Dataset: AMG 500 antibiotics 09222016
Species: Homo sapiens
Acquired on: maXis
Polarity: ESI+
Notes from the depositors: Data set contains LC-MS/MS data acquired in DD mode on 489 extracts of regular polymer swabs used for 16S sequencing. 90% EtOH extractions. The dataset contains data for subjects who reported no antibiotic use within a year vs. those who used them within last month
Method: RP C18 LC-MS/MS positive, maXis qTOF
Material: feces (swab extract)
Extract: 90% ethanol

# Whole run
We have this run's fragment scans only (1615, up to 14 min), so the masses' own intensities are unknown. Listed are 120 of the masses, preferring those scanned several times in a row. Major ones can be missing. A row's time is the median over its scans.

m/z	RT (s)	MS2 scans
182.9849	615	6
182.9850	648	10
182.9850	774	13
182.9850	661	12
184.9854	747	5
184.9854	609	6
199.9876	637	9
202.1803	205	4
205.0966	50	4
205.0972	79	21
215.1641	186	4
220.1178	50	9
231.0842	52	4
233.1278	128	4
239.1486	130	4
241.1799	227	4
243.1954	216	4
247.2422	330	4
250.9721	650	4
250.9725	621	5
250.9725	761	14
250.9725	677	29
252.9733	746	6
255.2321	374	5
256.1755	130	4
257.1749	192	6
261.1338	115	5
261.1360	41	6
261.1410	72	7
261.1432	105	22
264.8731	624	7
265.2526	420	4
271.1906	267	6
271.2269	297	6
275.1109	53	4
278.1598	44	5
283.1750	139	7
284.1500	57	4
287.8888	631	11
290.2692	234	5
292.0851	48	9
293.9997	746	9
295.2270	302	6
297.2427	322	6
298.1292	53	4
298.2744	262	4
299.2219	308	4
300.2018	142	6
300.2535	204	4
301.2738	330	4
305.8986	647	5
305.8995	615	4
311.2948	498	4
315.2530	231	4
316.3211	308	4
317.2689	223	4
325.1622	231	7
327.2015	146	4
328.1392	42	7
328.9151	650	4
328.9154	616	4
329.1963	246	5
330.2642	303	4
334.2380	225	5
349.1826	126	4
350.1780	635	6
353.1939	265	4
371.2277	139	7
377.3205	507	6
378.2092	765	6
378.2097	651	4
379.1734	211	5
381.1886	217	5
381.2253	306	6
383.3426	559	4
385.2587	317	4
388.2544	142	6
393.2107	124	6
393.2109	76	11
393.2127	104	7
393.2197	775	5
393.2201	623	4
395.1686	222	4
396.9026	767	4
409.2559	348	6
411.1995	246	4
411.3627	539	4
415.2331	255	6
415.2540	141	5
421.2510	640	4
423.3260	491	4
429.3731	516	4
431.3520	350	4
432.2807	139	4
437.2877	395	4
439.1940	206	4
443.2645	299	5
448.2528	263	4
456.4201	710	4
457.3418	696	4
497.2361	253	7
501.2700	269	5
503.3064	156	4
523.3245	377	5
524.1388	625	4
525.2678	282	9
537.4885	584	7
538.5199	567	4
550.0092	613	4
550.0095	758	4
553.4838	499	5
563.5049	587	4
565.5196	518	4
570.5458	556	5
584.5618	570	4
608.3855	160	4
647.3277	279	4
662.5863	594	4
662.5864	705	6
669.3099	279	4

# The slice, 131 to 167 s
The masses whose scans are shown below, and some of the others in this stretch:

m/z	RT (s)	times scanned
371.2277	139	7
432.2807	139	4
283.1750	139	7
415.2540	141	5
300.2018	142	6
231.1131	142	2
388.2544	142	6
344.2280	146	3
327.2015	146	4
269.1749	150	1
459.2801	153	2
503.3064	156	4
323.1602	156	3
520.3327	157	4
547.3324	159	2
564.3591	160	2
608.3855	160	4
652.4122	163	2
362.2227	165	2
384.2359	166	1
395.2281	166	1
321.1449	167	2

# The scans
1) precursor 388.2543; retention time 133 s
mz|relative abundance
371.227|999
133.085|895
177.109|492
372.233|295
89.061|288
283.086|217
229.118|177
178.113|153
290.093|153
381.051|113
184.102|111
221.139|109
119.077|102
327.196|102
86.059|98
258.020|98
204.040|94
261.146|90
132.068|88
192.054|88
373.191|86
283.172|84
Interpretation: [M+NH4]+ of C16H34O9, probably Octaethylene glycol, OCCOCCOCCOCCOCCOCCOCCOCCO.

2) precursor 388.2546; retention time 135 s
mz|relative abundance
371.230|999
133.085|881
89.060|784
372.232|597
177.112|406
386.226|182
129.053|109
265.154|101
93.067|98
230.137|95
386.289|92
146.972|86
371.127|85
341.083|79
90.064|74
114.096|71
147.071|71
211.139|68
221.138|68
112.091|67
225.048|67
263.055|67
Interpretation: Tentative composition C16H38NO9+. Confidence 0.58.
Assigned peaks: 177.112 C8H17O4+; 133.085 C6H13O3+; 89.060 C4H9O2+

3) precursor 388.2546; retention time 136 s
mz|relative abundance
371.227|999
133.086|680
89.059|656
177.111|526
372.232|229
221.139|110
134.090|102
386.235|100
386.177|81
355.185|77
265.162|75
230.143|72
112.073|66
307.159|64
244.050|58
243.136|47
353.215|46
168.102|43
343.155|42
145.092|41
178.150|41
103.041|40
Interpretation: [M+NH4]+ of C16H34O9, probably Octaethylene glycol, OCCOCCOCCOCCOCCOCCOCCOCCO. A better scan would help confirm this. Confidence 0.78.
Assigned peaks: 371.227 C16H35O9+ (NH3 lost); 353.215 C16H33O8+ (H2O + NH3 lost); 177.111 C8H17O4+; 168.102 C9H14NO2+; 133.086 C6H13O3+; 89.059 C4H9O2+
Possible structures for C16H34O9 [M+NH4]+ (probability): Octaethylene glycol, OCCOCCOCCOCCOCCOCCOCCOCCO 78%; none of these 22%

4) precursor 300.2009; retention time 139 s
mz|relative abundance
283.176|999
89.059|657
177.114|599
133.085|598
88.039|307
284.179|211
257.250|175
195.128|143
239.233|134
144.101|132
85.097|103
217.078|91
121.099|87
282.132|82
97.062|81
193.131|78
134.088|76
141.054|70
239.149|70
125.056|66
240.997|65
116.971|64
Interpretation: Tentative composition C12H30NO7+. A better scan would help confirm this.

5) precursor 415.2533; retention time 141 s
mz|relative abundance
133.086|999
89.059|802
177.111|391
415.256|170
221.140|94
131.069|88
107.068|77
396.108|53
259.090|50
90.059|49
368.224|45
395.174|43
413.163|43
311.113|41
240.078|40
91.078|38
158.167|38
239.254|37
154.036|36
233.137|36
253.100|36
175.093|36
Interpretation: [M+H]+ of C18H38O10, probably Nonaethylene glycol, OCCOCCOCCOCCOCCOCCOCCOCCOCCO. Confidence 0.89. Likely class: Organooxygen compounds. A better scan would help confirm this.
Assigned peaks: 415.256 C18H39O10+ (precursor); 177.111 C8H17O4+; 133.086 C6H13O3+; 131.069 C6H11O3+; 89.059 C4H9O2+
Possible structures for C18H38O10 [M+H]+ (probability): Nonaethylene glycol, OCCOCCOCCOCCOCCOCCOCCOCCOCCO 89%; none of these 11%

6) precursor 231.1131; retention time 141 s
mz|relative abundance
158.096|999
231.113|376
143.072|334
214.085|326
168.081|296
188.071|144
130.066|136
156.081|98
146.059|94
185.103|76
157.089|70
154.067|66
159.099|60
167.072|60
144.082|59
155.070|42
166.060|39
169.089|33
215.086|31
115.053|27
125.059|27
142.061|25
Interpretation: Neutral formula C13H14N2O2 ([M+H]+); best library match Tetrahydroharman-3-carboxylic acid, SMILES CC1NC(C(=O)O)Cc2c1[nH]c1ccccc21. Belongs to Alkaloids and derivatives > Harmala alkaloids.
Assigned peaks: 231.113 C13H15N2O2+ (precursor); 214.085 C13H12NO2+ (NH3 lost); 188.071 C11H10NO2+ (C2H5N lost); 158.096 C11H12N+ (C2H3NO2 lost); 156.081 C11H10N+ (C2H5NO2 lost); 146.059 C9H8NO+ (C4H7NO lost); 143.072 C10H9N+•

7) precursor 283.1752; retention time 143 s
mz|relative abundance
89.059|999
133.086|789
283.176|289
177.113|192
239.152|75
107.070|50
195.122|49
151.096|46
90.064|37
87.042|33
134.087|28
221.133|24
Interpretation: Hexaethylene glycol, C12H26O7, [M+H]+, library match (level 2). SMILES C(COCCOCCOCCOCCO)OCCO. (Organic oxygen compounds / Organooxygen compounds).
Assigned peaks: 283.176 C12H27O7+ (precursor); 195.122 C8H19O5+ (C4H8O2 lost); 151.096 C6H15O4+ (C6H12O3 lost); 133.086 C6H13O3+ (C6H14O4 lost); 89.059 C4H9O2+ (C8H18O5 lost)

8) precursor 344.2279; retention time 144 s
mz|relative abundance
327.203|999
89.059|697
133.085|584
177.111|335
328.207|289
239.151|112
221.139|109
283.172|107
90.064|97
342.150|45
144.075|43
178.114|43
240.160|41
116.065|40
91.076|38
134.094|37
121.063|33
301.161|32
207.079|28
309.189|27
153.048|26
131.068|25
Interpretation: Composition C14H34NO8+; not identified further. Confidence 0.98. Likely class: Organooxygen compounds. A better scan would help confirm this.
Assigned peaks: 239.151 C13H21NO3+•; 177.111 C8H17O4+; 133.085 C6H13O3+; 89.059 C4H9O2+

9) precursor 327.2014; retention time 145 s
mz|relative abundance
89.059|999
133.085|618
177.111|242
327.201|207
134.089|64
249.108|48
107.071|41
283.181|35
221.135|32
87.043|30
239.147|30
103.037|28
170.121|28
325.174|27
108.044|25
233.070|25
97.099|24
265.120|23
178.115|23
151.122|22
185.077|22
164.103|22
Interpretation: C14H30O8, seen as [M+H]+; assigned to heptaethylene glycol, OCCOCCOCCOCCOCCOCCOCCO. Confidence 0.92. Likely class: Organooxygen compounds. A better scan would help confirm this.
Assigned peaks: 327.201 C14H31O8+ (precursor); 177.111 C8H17O4+ (C6H14O4 lost); 133.085 C6H13O3+ (C8H18O5 lost); 107.071 C4H11O3+; 89.059 C4H9O2+
Possible structures for C14H30O8 [M+H]+ (probability): heptaethylene glycol, OCCOCCOCCOCCOCCOCCOCCO 92%; none of these 8%

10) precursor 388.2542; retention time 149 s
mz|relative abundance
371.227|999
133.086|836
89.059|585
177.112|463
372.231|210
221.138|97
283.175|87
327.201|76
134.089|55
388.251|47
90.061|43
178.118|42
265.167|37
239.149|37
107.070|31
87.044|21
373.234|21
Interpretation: C16H34O9, seen as [M+NH4]+; assigned to Octaethylene glycol, OCCOCCOCCOCCOCCOCCOCCOCCO. Confidence 0.90. Likely class: Organooxygen compounds.
Assigned peaks: 388.251 C16H38NO9+ (precursor); 371.227 C16H35O9+ (NH3 lost); 327.201 C14H31O8+ (C2H7NO lost); 177.112 C8H17O4+; 133.086 C6H13O3+; 89.059 C4H9O2+
Possible structures for C16H34O9 [M+NH4]+ (probability): Octaethylene glycol, OCCOCCOCCOCCOCCOCCOCCOCCO 90%; none of these 10%

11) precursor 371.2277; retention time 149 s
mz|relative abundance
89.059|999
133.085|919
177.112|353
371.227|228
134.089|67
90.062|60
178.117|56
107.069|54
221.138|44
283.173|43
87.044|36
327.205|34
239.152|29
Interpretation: This mass peaks at the same time as that of scan 1, and together they fit one molecule, C16H34O9, as [M+NH4]+ there and [M+H]+ here. C16H34O9, seen as [M+H]+; assigned to Octaethylene glycol, OCCOCCOCCOCCOCCOCCOCCOCCO. Confidence 0.91. Likely class: Organooxygen compounds.
Assigned peaks: 371.227 C16H35O9+ (precursor); 221.138 C10H21O5+ (C6H14O4 lost); 177.112 C8H17O4+ (C8H18O5 lost); 133.085 C6H13O3+; 89.059 C4H9O2+
Possible structures for C16H34O9 [M+H]+ (probability): Octaethylene glycol, OCCOCCOCCOCCOCCOCCOCCOCCO 91%; none of these 9%

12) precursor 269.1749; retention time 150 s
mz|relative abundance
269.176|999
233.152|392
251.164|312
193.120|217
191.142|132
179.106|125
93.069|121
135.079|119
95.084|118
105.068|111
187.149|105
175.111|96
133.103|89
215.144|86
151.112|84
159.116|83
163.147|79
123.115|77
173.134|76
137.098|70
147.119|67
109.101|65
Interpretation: Losses from the precursor: H2O to 251.164, 2 H2O to 233.152. Low-mass fragments fit 163.147 C12H19+, 151.112 C10H15O+, 109.101 C8H13+, 93.069 C7H9+.

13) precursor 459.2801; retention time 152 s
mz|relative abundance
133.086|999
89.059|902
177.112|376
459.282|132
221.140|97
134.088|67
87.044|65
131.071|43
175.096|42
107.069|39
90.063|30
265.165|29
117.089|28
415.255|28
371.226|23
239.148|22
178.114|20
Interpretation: [M+H]+ of C20H42O11, probably decaethylene glycol, OCCOCCOCCOCCOCCOCCOCCOCCOCCOCCO. Confidence 0.89. Likely class: Organooxygen compounds.
Assigned peaks: 459.282 C20H43O11+ (precursor); 177.112 C8H17O4+; 175.096 C8H15O4+; 133.086 C6H13O3+; 89.059 C4H9O2+; 87.044 C4H7O2+
Possible structures for C20H42O11 [M+H]+ (probability): decaethylene glycol, OCCOCCOCCOCCOCCOCCOCCOCCOCCOCCO 89%; none of these 11%

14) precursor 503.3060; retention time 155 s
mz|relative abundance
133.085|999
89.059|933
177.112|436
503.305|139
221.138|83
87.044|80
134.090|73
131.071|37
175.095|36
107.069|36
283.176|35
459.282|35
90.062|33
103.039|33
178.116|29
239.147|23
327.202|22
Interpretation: [M+H]+, C22H46O12, OCCOCCOCCOCCOCCOCCOCCOCCOCCOCCOCCO, undecaethylene glycol [level 2] No standard was run, so an isomer is possible. Belongs to Organic oxygen compounds > Organooxygen compounds.
Assigned peaks: 503.305 C22H47O12+ (precursor); 221.138 C10H21O5+; 177.112 C8H17O4+; 175.095 C8H15O4+; 133.085 C6H13O3+; 107.069 C4H11O3+; 89.059 C4H9O2+; 87.044 C4H7O2+

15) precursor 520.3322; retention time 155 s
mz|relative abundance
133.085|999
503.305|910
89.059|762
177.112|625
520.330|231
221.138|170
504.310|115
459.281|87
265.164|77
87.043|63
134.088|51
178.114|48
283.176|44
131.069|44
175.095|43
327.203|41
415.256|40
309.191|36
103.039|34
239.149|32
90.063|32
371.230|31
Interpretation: Appears at about the same time as scan 14, and the two masses fit one molecule, C22H46O12, as [M+H]+ there and [M+NH4]+ here. C22H46O12, [M+NH4]+: undecaethylene glycol or an isomer (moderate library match). O(CCO)CCOCCOCCOCCOCCOCCOCCOCCOCCOCCO. Belongs to Organooxygen compounds.
Assigned peaks: 520.330 C22H50NO12+ (precursor); 503.305 C22H47O12+ (NH3 lost); 221.138 C10H21O5+; 177.112 C8H17O4+; 133.085 C6H13O3+; 131.069 C6H11O3+; 89.059 C4H9O2+; 87.043 C4H7O2+

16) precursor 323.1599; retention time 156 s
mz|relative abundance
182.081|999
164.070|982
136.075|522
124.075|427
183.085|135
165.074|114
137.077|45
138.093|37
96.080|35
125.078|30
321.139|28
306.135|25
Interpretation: Tentative composition C16H23N2O5+. Confidence 0.51.
Assigned peaks: 182.081 C9H12NO3+ (C7H11NO2 lost); 164.070 C9H10NO2+ (C7H13NO3 lost); 136.075 C8H10NO+ (C8H13NO4 lost); 124.075 C7H10NO+ (C9H13NO4 lost)

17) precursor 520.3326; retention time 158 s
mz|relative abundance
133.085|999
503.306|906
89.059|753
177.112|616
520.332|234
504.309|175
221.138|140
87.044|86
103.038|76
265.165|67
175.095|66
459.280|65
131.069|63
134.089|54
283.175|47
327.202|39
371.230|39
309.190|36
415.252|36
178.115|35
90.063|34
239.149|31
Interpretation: Appears at about the same time as scan 14, and the two masses fit one molecule, C22H46O12, as [M+H]+ there and [M+NH4]+ here. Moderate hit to undecaethylene glycol, OCCOCCOCCOCCOCCOCCOCCOCCOCCOCCOCCO; C22H46O12 as [M+NH4]+. The formula is firmer than the structure. (Organic oxygen compounds / Organooxygen compounds).
Assigned peaks: 520.332 C22H50NO12+ (precursor); 503.306 C22H47O12+ (NH3 lost); 221.138 C10H21O5+; 177.112 C8H17O4+; 175.095 C8H15O4+; 133.085 C6H13O3+; 131.069 C6H11O3+; 89.059 C4H9O2+; 87.044 C4H7O2+

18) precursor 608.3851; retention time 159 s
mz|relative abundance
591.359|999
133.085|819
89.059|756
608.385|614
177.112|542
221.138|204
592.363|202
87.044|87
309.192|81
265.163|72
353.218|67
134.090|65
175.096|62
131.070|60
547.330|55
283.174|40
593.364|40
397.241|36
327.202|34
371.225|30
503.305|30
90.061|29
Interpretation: Composition C26H58NO14+; not identified further. Confidence 1.00. Likely class: Organooxygen compounds.
Assigned peaks: 608.385 C26H58NO14+ (precursor); 547.330 C24H51O13+ (C2H7NO lost); 283.174 C12H27O7+; 265.163 C12H25O6+; 221.138 C10H21O5+; 177.112 C8H17O4+; 175.096 C8H15O4+; 133.085 C6H13O3+; 131.070 C6H11O3+; 89.059 C4H9O2+; 87.044 C4H7O2+

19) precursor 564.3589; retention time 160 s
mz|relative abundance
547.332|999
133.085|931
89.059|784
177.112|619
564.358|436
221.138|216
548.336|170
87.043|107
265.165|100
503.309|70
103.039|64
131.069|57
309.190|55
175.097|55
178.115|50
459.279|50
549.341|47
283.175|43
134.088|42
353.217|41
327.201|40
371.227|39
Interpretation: Tentative: dodecaethylene glycol (C24H50O13, [M+NH4]+), OCCOCCOCCOCCOCCOCCOCCOCCOCCOCCOCCOCCO, or a close isomer. (Organic oxygen compounds > Organooxygen compounds).
Assigned peaks: 564.358 C24H54NO13+ (precursor); 547.332 C24H51O13+ (NH3 lost); 309.190 C14H29O7+; 265.165 C12H25O6+; 221.138 C10H21O5+; 177.112 C8H17O4+; 133.085 C6H13O3+; 131.069 C6H11O3+; 89.059 C4H9O2+; 87.043 C4H7O2+

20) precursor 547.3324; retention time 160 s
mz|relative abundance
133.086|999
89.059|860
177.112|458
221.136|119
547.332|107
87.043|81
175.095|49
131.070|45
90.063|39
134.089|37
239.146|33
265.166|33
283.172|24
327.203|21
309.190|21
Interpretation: Comes out with scan 19, and the two masses fit one molecule, C24H50O13, as [M+NH4]+ there and [M+H]+ here. That would make the ion C24H51O13+.
Assigned peaks: 547.332 C24H51O13+ (precursor); 177.112 C8H17O4+; 175.095 C8H15O4+; 133.086 C6H13O3+; 131.070 C6H11O3+; 89.059 C4H9O2+; 87.043 C4H7O2+

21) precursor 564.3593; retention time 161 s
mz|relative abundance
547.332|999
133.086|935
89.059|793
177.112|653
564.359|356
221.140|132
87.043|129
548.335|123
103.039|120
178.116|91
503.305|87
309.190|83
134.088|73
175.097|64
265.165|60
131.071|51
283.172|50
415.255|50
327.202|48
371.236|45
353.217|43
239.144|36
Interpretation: Level 3: C24H50O13 | [M+NH4]+ | dodecaethylene glycol or isomer | OCCOCCOCCOCCOCCOCCOCCOCCOCCOCCOCCOCCO. Compound class: Organic oxygen compounds > Organooxygen compounds.
Assigned peaks: 564.359 C24H54NO13+ (precursor); 547.332 C24H51O13+ (NH3 lost); 503.305 C22H47O12+ (C2H7NO lost); 309.190 C14H29O7+; 265.165 C12H25O6+; 221.140 C13H19NO2+•; 177.112 C8H17O4+; 175.097 C8H15O4+; 133.086 C6H13O3+; 89.059 C4H9O2+

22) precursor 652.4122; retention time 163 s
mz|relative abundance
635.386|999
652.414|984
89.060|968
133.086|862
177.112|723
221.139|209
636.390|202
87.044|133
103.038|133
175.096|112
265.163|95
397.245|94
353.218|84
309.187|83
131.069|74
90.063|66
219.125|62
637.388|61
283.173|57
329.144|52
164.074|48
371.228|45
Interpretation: Low-mass fragments fit 133.086 C6H13O3+, 89.060 C4H9O2+, 87.044 C4H7O2+.

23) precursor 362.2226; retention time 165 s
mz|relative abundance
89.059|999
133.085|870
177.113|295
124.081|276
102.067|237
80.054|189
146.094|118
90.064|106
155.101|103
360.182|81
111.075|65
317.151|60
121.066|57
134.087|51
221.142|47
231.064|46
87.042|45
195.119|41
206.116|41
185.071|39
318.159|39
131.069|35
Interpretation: Low-mass fragments fit 133.085 C6H13O3+, 89.059 C4H9O2+.

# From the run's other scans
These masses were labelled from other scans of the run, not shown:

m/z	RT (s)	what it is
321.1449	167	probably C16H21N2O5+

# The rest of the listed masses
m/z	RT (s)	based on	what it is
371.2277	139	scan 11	Octaethylene glycol, C16H34O9 [M+H]+, usually a lab contaminant
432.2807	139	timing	probably [M+NH4]+ of the molecule that gives 415.2540 (likely Nonaethylene glycol), usually a lab contaminant
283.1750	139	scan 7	putatively Hexaethylene glycol, C12H26O7 [M+H]+, usually a lab contaminant
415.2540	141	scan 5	likely Nonaethylene glycol, C18H38O10 [M+H]+, usually a lab contaminant
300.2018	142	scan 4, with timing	probably [M+NH4]+ of the molecule that gives 283.1750 (putatively Hexaethylene glycol), usually a lab contaminant
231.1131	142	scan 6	putatively Tetrahydroharman-3-carboxylic acid, C13H14N2O2 [M+H]+
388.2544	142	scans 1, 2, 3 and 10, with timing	probably [M+NH4]+ of the molecule that gives 371.2277 (Octaethylene glycol), usually a lab contaminant
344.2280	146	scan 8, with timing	probably [M+NH4]+ of the molecule that gives 327.2015 (likely heptaethylene glycol), usually a lab contaminant
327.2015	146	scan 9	likely heptaethylene glycol, C14H30O8 [M+H]+, usually a lab contaminant
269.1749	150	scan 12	unlabelled
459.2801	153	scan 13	likely decaethylene glycol, C20H42O11 [M+H]+, usually a lab contaminant
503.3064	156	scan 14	putatively undecaethylene glycol, C22H46O12 [M+H]+, usually a lab contaminant
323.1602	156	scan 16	tentatively C16H23N2O5+
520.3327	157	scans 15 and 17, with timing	probably [M+NH4]+ of the molecule that gives 503.3064 (putatively undecaethylene glycol), usually a lab contaminant
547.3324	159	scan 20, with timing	probably [M+H]+ of the molecule that gives 564.3591 (tentatively dodecaethylene glycol or an isomer), usually a lab contaminant
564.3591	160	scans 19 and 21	tentatively dodecaethylene glycol or an isomer, C24H50O13 [M+NH4]+, usually a lab contaminant
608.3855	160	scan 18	C26H58NO14+
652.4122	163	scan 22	unlabelled
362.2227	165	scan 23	unlabelled
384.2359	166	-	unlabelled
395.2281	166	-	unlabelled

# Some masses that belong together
- At 139 s, 2 masses probably come from one molecule, Octaethylene glycol (C16H34O9), usually a lab contaminant: 371.2277 [M+H]+ and 388.2544 [M+NH4]+.
- At 139 s, 2 masses probably come from one molecule, putatively Hexaethylene glycol (C12H26O7), usually a lab contaminant: 283.1750 [M+H]+ and 300.2018 [M+NH4]+.
- At 141 s, 2 masses probably come from one molecule, likely Nonaethylene glycol (C18H38O10), usually a lab contaminant: 415.2540 [M+H]+ and 432.2807 [M+NH4]+.
- At 146 s, 2 masses probably come from one molecule, likely heptaethylene glycol (C14H30O8), usually a lab contaminant: 327.2015 [M+H]+ and 344.2280 [M+NH4]+.
- At 156 s, 2 masses probably come from one molecule, putatively undecaethylene glycol (C22H46O12), usually a lab contaminant: 503.3064 [M+H]+ and 520.3327 [M+NH4]+.
- At 160 s, 2 masses probably come from one molecule, tentatively dodecaethylene glycol or an isomer (C24H50O13), usually a lab contaminant: 564.3591 [M+NH4]+ and 547.3324 [M+H]+.